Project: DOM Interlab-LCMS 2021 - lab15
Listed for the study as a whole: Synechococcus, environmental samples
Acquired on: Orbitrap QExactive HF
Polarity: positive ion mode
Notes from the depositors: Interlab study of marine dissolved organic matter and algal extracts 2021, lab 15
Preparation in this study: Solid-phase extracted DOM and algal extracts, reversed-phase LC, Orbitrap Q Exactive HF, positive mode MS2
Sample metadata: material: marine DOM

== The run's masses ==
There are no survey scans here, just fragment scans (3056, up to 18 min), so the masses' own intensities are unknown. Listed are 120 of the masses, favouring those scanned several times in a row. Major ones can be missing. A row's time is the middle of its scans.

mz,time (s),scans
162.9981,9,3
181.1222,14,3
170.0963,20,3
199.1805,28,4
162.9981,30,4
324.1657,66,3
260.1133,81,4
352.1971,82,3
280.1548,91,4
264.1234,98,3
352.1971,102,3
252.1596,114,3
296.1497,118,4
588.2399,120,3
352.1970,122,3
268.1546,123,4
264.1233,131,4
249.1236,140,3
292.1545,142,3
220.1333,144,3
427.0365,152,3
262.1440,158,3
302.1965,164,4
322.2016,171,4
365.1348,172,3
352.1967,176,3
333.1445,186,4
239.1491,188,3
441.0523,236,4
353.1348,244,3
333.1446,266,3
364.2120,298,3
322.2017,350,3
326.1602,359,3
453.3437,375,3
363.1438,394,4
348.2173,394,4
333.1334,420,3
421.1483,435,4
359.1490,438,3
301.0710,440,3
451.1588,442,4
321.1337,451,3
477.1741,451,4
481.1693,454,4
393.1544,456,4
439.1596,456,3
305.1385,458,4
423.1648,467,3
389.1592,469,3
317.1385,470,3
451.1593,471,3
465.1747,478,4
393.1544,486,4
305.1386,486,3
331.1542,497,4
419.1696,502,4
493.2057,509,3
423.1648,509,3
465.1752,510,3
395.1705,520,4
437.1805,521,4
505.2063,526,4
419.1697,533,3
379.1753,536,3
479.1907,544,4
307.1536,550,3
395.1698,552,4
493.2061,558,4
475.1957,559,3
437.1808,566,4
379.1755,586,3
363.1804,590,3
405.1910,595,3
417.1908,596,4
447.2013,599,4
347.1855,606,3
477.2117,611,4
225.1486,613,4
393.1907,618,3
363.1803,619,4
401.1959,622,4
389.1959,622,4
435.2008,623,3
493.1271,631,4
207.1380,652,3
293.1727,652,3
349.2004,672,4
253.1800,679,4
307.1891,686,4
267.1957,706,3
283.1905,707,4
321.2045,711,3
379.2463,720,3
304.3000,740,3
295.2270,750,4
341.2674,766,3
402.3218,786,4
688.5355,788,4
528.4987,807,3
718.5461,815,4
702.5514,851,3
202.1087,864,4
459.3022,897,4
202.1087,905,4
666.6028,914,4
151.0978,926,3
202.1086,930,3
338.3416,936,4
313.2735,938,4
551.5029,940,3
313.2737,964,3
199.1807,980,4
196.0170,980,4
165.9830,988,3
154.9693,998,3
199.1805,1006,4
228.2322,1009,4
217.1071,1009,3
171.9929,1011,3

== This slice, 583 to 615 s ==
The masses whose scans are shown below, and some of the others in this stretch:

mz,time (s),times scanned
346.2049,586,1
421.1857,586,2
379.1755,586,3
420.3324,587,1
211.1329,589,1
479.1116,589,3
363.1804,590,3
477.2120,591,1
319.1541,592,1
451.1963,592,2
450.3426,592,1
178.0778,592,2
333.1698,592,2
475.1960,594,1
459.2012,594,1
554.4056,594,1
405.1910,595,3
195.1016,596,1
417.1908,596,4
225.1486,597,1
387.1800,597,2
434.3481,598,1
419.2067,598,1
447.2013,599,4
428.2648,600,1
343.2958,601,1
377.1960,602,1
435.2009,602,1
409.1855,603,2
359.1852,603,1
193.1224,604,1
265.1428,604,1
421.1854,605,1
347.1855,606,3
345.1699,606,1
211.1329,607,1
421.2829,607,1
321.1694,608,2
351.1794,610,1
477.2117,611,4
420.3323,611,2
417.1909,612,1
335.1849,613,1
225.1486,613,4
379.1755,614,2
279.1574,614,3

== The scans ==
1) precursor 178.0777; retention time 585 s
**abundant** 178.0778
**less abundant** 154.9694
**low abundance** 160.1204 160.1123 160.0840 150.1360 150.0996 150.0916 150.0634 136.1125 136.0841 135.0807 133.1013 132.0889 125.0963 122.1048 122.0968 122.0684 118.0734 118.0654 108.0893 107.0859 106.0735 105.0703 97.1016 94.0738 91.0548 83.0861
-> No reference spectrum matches. Formula: undetermined.

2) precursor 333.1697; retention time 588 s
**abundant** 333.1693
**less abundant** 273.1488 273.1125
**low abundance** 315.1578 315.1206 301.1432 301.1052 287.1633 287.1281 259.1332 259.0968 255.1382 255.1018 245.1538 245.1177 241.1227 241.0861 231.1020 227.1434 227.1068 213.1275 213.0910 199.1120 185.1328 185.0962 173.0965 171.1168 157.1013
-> The ion is C19H25O5+. Estimated probability 1.00.
Fragment ions:
- m/z 157.1013 C12H13+
- m/z 171.1168 C13H15+
- m/z 173.0965 C12H13O+
- m/z 185.0962 C13H13O+
- m/z 185.1328 C14H17+
- m/z 199.1120 C14H15O+
- m/z 213.0910 C14H13O2+
- m/z 213.1275 C15H17O+
- m/z 227.1068 C15H15O2+
- m/z 227.1434 C16H19O+
- m/z 231.1020 C14H15O3+
- m/z 241.1227 C16H17O2+
- m/z 245.1177 C15H17O3+
- m/z 245.1538 C16H21O2+
- m/z 255.1018 C16H15O3+
- m/z 255.1382 C17H19O2+
- m/z 259.0968 C15H15O4+
- m/z 259.1332 C16H19O3+
- m/z 273.1125 C16H17O4+
- m/z 273.1488 C17H21O3+
- m/z 287.1281 C17H19O4+
- m/z 333.1693 C19H25O5+ precursor

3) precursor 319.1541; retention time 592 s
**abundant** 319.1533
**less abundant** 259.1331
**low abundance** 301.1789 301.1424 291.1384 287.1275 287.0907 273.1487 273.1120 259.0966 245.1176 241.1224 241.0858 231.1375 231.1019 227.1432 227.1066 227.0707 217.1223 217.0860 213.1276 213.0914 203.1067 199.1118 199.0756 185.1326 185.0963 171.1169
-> The ion is C18H23O5+. Estimated probability 0.97.
Fragment ions:
- m/z 171.1169 C13H15+
- m/z 185.0963 C13H13O+
- m/z 185.1326 C14H17+
- m/z 199.0756 C13H11O2+
- m/z 199.1118 C14H15O+
- m/z 203.1067 C13H15O2+
- m/z 213.0914 C14H13O2+
- m/z 213.1276 C15H17O+
- m/z 217.0860 C13H13O3+
- m/z 217.1223 C14H17O2+
- m/z 227.1066 C15H15O2+
- m/z 227.1432 C16H19O+
- m/z 231.1019 C14H15O3+
- m/z 241.0858 C15H13O3+
- m/z 241.1224 C16H17O2+
- m/z 245.1176 C15H17O3+
- m/z 259.0966 C15H15O4+
- m/z 259.1331 C16H19O3+
- m/z 273.1487 C17H21O3+
- m/z 319.1533 C18H23O5+ precursor

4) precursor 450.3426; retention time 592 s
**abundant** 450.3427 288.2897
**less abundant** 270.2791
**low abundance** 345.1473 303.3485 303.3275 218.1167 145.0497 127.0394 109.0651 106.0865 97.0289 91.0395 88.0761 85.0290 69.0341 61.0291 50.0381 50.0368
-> C23H48NO7+; most likely C23H47NO7 as [M+H]+. No structure assigned. Estimated probability 0.90.
Fragment ions:
- m/z 85.0290 C4H5O2+
- m/z 270.2791 C17H36NO+
- m/z 288.2897 C17H38NO2+
- m/z 450.3427 C23H48NO7+ precursor

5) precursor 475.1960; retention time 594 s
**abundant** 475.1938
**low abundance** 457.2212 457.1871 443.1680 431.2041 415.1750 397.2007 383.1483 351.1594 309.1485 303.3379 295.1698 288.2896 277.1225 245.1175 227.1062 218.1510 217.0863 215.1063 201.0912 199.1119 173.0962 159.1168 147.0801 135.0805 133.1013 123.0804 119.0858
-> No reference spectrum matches. Formula: undetermined. Neutral losses: H2O to 457.1871, C2H4O2 to 415.1750. Fragments with one fitting formula: 159.1168 C12H15+, 135.0805 C9H11O+, 133.1013 C10H13+, 119.0858 C9H11+.

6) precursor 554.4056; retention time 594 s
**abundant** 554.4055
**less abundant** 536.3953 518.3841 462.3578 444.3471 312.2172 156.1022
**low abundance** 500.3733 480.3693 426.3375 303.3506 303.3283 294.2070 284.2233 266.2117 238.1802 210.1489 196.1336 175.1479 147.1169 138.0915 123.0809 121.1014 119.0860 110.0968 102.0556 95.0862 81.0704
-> C31H56NO7+; most likely C31H55NO7 as [M+H]+. No structure assigned. Estimated probability 0.87.
Fragment ions:
- m/z 81.0704 C6H9+
- m/z 95.0862 C7H11+
- m/z 102.0556 C4H8NO2+
- m/z 110.0968 C7H12N+
- m/z 119.0860 C9H11+
- m/z 121.1014 C9H13+
- m/z 123.0809 C8H11O+
- m/z 138.0915 C8H12NO+
- m/z 147.1169 C11H15+
- m/z 156.1022 C8H14NO2+
- m/z 175.1479 C13H19+
- m/z 196.1336 C11H18NO2+
- m/z 210.1489 C12H20NO2+
- m/z 238.1802 C14H24NO2+
- m/z 266.2117 C16H28NO2+
- m/z 284.2233 C16H30NO3+
- m/z 294.2070 C17H28NO3+
- m/z 312.2172 C17H30NO4+
- m/z 426.3375 C28H44NO2+
- m/z 444.3471 C28H46NO3+
- m/z 462.3578 C28H48NO4+
- m/z 480.3693 C28H50NO5+
- m/z 518.3841 C31H52NO5+
- m/z 536.3953 C31H54NO6+
- m/z 554.4055 C31H56NO7+ precursor

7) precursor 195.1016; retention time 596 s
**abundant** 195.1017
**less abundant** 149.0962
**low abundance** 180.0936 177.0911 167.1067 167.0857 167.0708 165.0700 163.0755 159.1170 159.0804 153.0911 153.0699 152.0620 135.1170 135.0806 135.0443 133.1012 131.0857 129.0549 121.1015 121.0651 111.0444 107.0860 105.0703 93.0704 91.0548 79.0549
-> The ion is C11H15O3+. Estimated probability 1.00.
Fragment ions:
- m/z 79.0549 C6H7+
- m/z 91.0548 C7H7+
- m/z 93.0704 C7H9+
- m/z 105.0703 C8H9+
- m/z 107.0860 C8H11+
- m/z 111.0444 C6H7O2+
- m/z 121.0651 C8H9O+
- m/z 121.1015 C9H13+
- m/z 129.0549 C6H9O3+
- m/z 131.0857 C10H11+
- m/z 133.1012 C10H13+
- m/z 135.0443 C8H7O2+
- m/z 135.0806 C9H11O+
- m/z 149.0962 C10H13O+
- m/z 153.0911 C9H13O2+
- m/z 159.0804 C11H11O+
- m/z 163.0755 C10H11O2+
- m/z 167.0708 C9H11O3+
- m/z 167.1067 C10H15O2+
- m/z 177.0911 C11H13O2+
- m/z 195.1017 C11H15O3+ precursor

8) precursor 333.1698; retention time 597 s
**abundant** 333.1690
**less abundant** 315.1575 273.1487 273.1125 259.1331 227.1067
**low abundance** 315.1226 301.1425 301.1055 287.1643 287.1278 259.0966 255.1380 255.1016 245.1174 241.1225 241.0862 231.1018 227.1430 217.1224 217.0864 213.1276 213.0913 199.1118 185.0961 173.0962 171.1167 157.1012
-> The ion is C19H25O5+. Estimated probability 1.00.
Fragment ions:
- m/z 157.1012 C12H13+
- m/z 171.1167 C13H15+
- m/z 173.0962 C12H13O+
- m/z 185.0961 C13H13O+
- m/z 199.1118 C14H15O+
- m/z 213.0913 C14H13O2+
- m/z 213.1276 C15H17O+
- m/z 217.0864 C13H13O3+
- m/z 217.1224 C14H17O2+
- m/z 227.1067 C15H15O2+
- m/z 227.1430 C16H19O+
- m/z 231.1018 C14H15O3+
- m/z 241.1225 C16H17O2+
- m/z 245.1174 C15H17O3+
- m/z 255.1016 C16H15O3+
- m/z 255.1380 C17H19O2+
- m/z 259.0966 C15H15O4+
- m/z 259.1331 C16H19O3+
- m/z 273.1125 C16H17O4+
- m/z 273.1487 C17H21O3+
- m/z 287.1278 C17H19O4+
- m/z 287.1643 C18H23O3+
- m/z 333.1690 C19H25O5+ precursor

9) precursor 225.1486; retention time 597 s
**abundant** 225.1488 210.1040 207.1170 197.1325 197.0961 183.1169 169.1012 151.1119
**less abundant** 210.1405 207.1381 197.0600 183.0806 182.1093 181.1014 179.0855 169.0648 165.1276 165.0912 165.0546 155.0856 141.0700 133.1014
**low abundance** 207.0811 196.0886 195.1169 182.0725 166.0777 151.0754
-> C13H21O3+; most likely C13H20O3 as [M+H]+. No structure assigned.

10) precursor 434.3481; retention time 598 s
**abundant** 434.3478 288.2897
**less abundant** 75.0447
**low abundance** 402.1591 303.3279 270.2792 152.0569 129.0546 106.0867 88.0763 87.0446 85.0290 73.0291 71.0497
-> The ion is C23H48NO6+. Estimated probability 0.96.
Fragment ions:
- m/z 75.0447 C3H7O2+
- m/z 106.0867 C4H12NO2+
- m/z 270.2792 C17H36NO+
- m/z 288.2897 C17H38NO2+
- m/z 434.3478 C23H48NO6+ precursor

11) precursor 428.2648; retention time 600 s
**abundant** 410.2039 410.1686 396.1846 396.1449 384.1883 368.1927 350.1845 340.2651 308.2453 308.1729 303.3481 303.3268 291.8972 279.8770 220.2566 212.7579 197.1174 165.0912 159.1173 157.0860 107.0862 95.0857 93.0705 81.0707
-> Best ion formula, uncertain: C22H38NO7+. This scan alone may not settle the call.

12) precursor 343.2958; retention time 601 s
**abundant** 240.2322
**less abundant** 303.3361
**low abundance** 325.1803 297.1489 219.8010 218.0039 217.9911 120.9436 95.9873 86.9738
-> The ion is C19H39N2O3+. Estimated probability 0.99. Class: Carboxylic acids and derivatives.
Fragment ions:
- m/z 240.2322 C15H30NO+

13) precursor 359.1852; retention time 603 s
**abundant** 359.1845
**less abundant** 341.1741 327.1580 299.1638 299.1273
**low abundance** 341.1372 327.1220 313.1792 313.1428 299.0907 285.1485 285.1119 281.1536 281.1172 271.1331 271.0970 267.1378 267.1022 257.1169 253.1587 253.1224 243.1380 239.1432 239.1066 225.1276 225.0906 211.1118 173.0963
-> The ion is C21H27O5+.

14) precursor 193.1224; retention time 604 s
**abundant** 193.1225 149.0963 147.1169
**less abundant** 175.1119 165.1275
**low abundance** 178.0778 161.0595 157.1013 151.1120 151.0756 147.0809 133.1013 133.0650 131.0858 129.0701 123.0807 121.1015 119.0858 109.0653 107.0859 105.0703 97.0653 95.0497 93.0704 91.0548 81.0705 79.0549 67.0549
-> The ion is C12H17O2+. Estimated probability 1.00.
Fragment ions:
- m/z 81.0705 C6H9+
- m/z 91.0548 C7H7+
- m/z 93.0704 C7H9+
- m/z 95.0497 C6H7O+
- m/z 97.0653 C6H9O+
- m/z 105.0703 C8H9+
- m/z 107.0859 C8H11+
- m/z 109.0653 C7H9O+
- m/z 119.0858 C9H11+
- m/z 121.1015 C9H13+
- m/z 123.0807 C8H11O+
- m/z 131.0858 C10H11+
- m/z 133.0650 C9H9O+
- m/z 133.1013 C10H13+
- m/z 147.0809 C10H11O+
- m/z 147.1169 C11H15+
- m/z 149.0963 C10H13O+
- m/z 151.0756 C9H11O2+
- m/z 157.1013 C12H13+
- m/z 165.1275 C11H17O+
- m/z 175.1119 C12H15O+
- m/z 193.1225 C12H17O2+ precursor

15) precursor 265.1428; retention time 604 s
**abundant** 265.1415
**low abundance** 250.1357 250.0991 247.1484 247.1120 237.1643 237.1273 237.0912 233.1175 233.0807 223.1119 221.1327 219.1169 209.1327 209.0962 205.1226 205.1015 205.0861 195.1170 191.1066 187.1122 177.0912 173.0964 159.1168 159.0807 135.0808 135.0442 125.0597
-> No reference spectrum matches. Formula: undetermined. Neutral losses: CH4O to 233.1175, C2H4O2 to 205.1226. Fragments with one fitting formula: 159.1168 C12H15+, 135.0808 C9H11O+.

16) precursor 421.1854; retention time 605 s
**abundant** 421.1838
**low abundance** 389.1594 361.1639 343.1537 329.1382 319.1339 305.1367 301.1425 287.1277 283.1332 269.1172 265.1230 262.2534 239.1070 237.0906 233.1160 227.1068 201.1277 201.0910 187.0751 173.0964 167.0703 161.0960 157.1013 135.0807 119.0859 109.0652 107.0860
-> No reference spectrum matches. Formula: undetermined. Neutral losses: CH4O to 389.1594. Fragments with one fitting formula: 157.1013 C12H13+, 135.0807 C9H11O+, 119.0859 C9H11+, 109.0652 C7H9O+, 107.0860 C8H11+.

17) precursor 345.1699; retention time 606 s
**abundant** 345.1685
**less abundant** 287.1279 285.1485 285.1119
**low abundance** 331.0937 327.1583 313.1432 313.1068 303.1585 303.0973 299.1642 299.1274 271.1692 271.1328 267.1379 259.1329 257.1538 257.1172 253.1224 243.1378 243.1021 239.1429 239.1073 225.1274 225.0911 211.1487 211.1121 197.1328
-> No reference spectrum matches. Formula: undetermined. Neutral losses: CH2O2 to 299.1642, C2H4O2 to 285.1485, C2H2O3 to 271.1692.

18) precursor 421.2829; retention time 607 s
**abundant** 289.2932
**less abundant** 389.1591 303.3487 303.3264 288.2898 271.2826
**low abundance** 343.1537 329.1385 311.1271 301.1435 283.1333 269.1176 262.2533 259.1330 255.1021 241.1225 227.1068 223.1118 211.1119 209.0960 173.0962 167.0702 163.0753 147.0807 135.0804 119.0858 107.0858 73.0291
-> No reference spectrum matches. Formula: undetermined. Fragments with one fitting formula: 119.0858 C9H11+, 107.0858 C8H11+, 73.0291 C3H5O2+.

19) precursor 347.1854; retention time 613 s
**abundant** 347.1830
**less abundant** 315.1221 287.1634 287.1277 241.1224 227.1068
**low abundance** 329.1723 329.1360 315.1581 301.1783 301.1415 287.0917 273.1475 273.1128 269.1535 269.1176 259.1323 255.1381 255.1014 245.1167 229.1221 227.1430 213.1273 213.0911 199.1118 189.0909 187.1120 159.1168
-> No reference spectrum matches. Formula: undetermined. Fragments with one fitting formula: 159.1168 C12H15+.

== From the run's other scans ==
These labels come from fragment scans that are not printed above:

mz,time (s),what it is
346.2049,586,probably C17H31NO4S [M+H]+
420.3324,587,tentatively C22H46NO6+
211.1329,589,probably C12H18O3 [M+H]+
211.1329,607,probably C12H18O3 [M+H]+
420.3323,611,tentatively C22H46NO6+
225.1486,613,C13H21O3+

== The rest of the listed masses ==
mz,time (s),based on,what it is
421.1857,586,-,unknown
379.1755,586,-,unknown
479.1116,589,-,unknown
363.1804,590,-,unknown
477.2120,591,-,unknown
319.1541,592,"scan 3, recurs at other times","C18H23O5+ (perhaps background, or a peak's tail)"
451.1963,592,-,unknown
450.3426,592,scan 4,probably C23H47NO7 [M+H]+
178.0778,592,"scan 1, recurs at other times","unknown (perhaps background, or a peak's tail)"
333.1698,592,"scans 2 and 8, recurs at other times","C19H25O5+ (perhaps background, or a peak's tail)"
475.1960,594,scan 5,unknown
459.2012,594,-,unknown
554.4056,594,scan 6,probably C31H55NO7 [M+H]+
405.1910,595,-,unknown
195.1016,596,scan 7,C11H15O3+
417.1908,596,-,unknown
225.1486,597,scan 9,probably C13H20O3 [M+H]+
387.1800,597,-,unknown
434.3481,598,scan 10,C23H48NO6+
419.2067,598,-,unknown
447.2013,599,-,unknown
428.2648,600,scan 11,tentatively C22H38NO7+
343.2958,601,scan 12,C19H39N2O3+
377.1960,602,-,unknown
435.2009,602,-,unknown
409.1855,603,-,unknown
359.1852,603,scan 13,probably C21H27O5+
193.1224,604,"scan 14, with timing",probably [M+H-H2O]+ of the molecule that gives 211.1329 (C12H18O3)
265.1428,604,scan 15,unknown
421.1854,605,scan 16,unknown
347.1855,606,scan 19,unknown
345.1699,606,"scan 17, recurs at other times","unknown (perhaps background, or a peak's tail)"
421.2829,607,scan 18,unknown
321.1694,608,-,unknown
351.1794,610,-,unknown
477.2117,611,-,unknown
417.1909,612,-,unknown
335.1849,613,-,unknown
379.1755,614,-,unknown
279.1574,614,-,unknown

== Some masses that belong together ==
- At 607 s, 2 masses probably come from one molecule, C12H18O3: 211.1329 [M+H]+ and 193.1224 [M+H-H2O]+.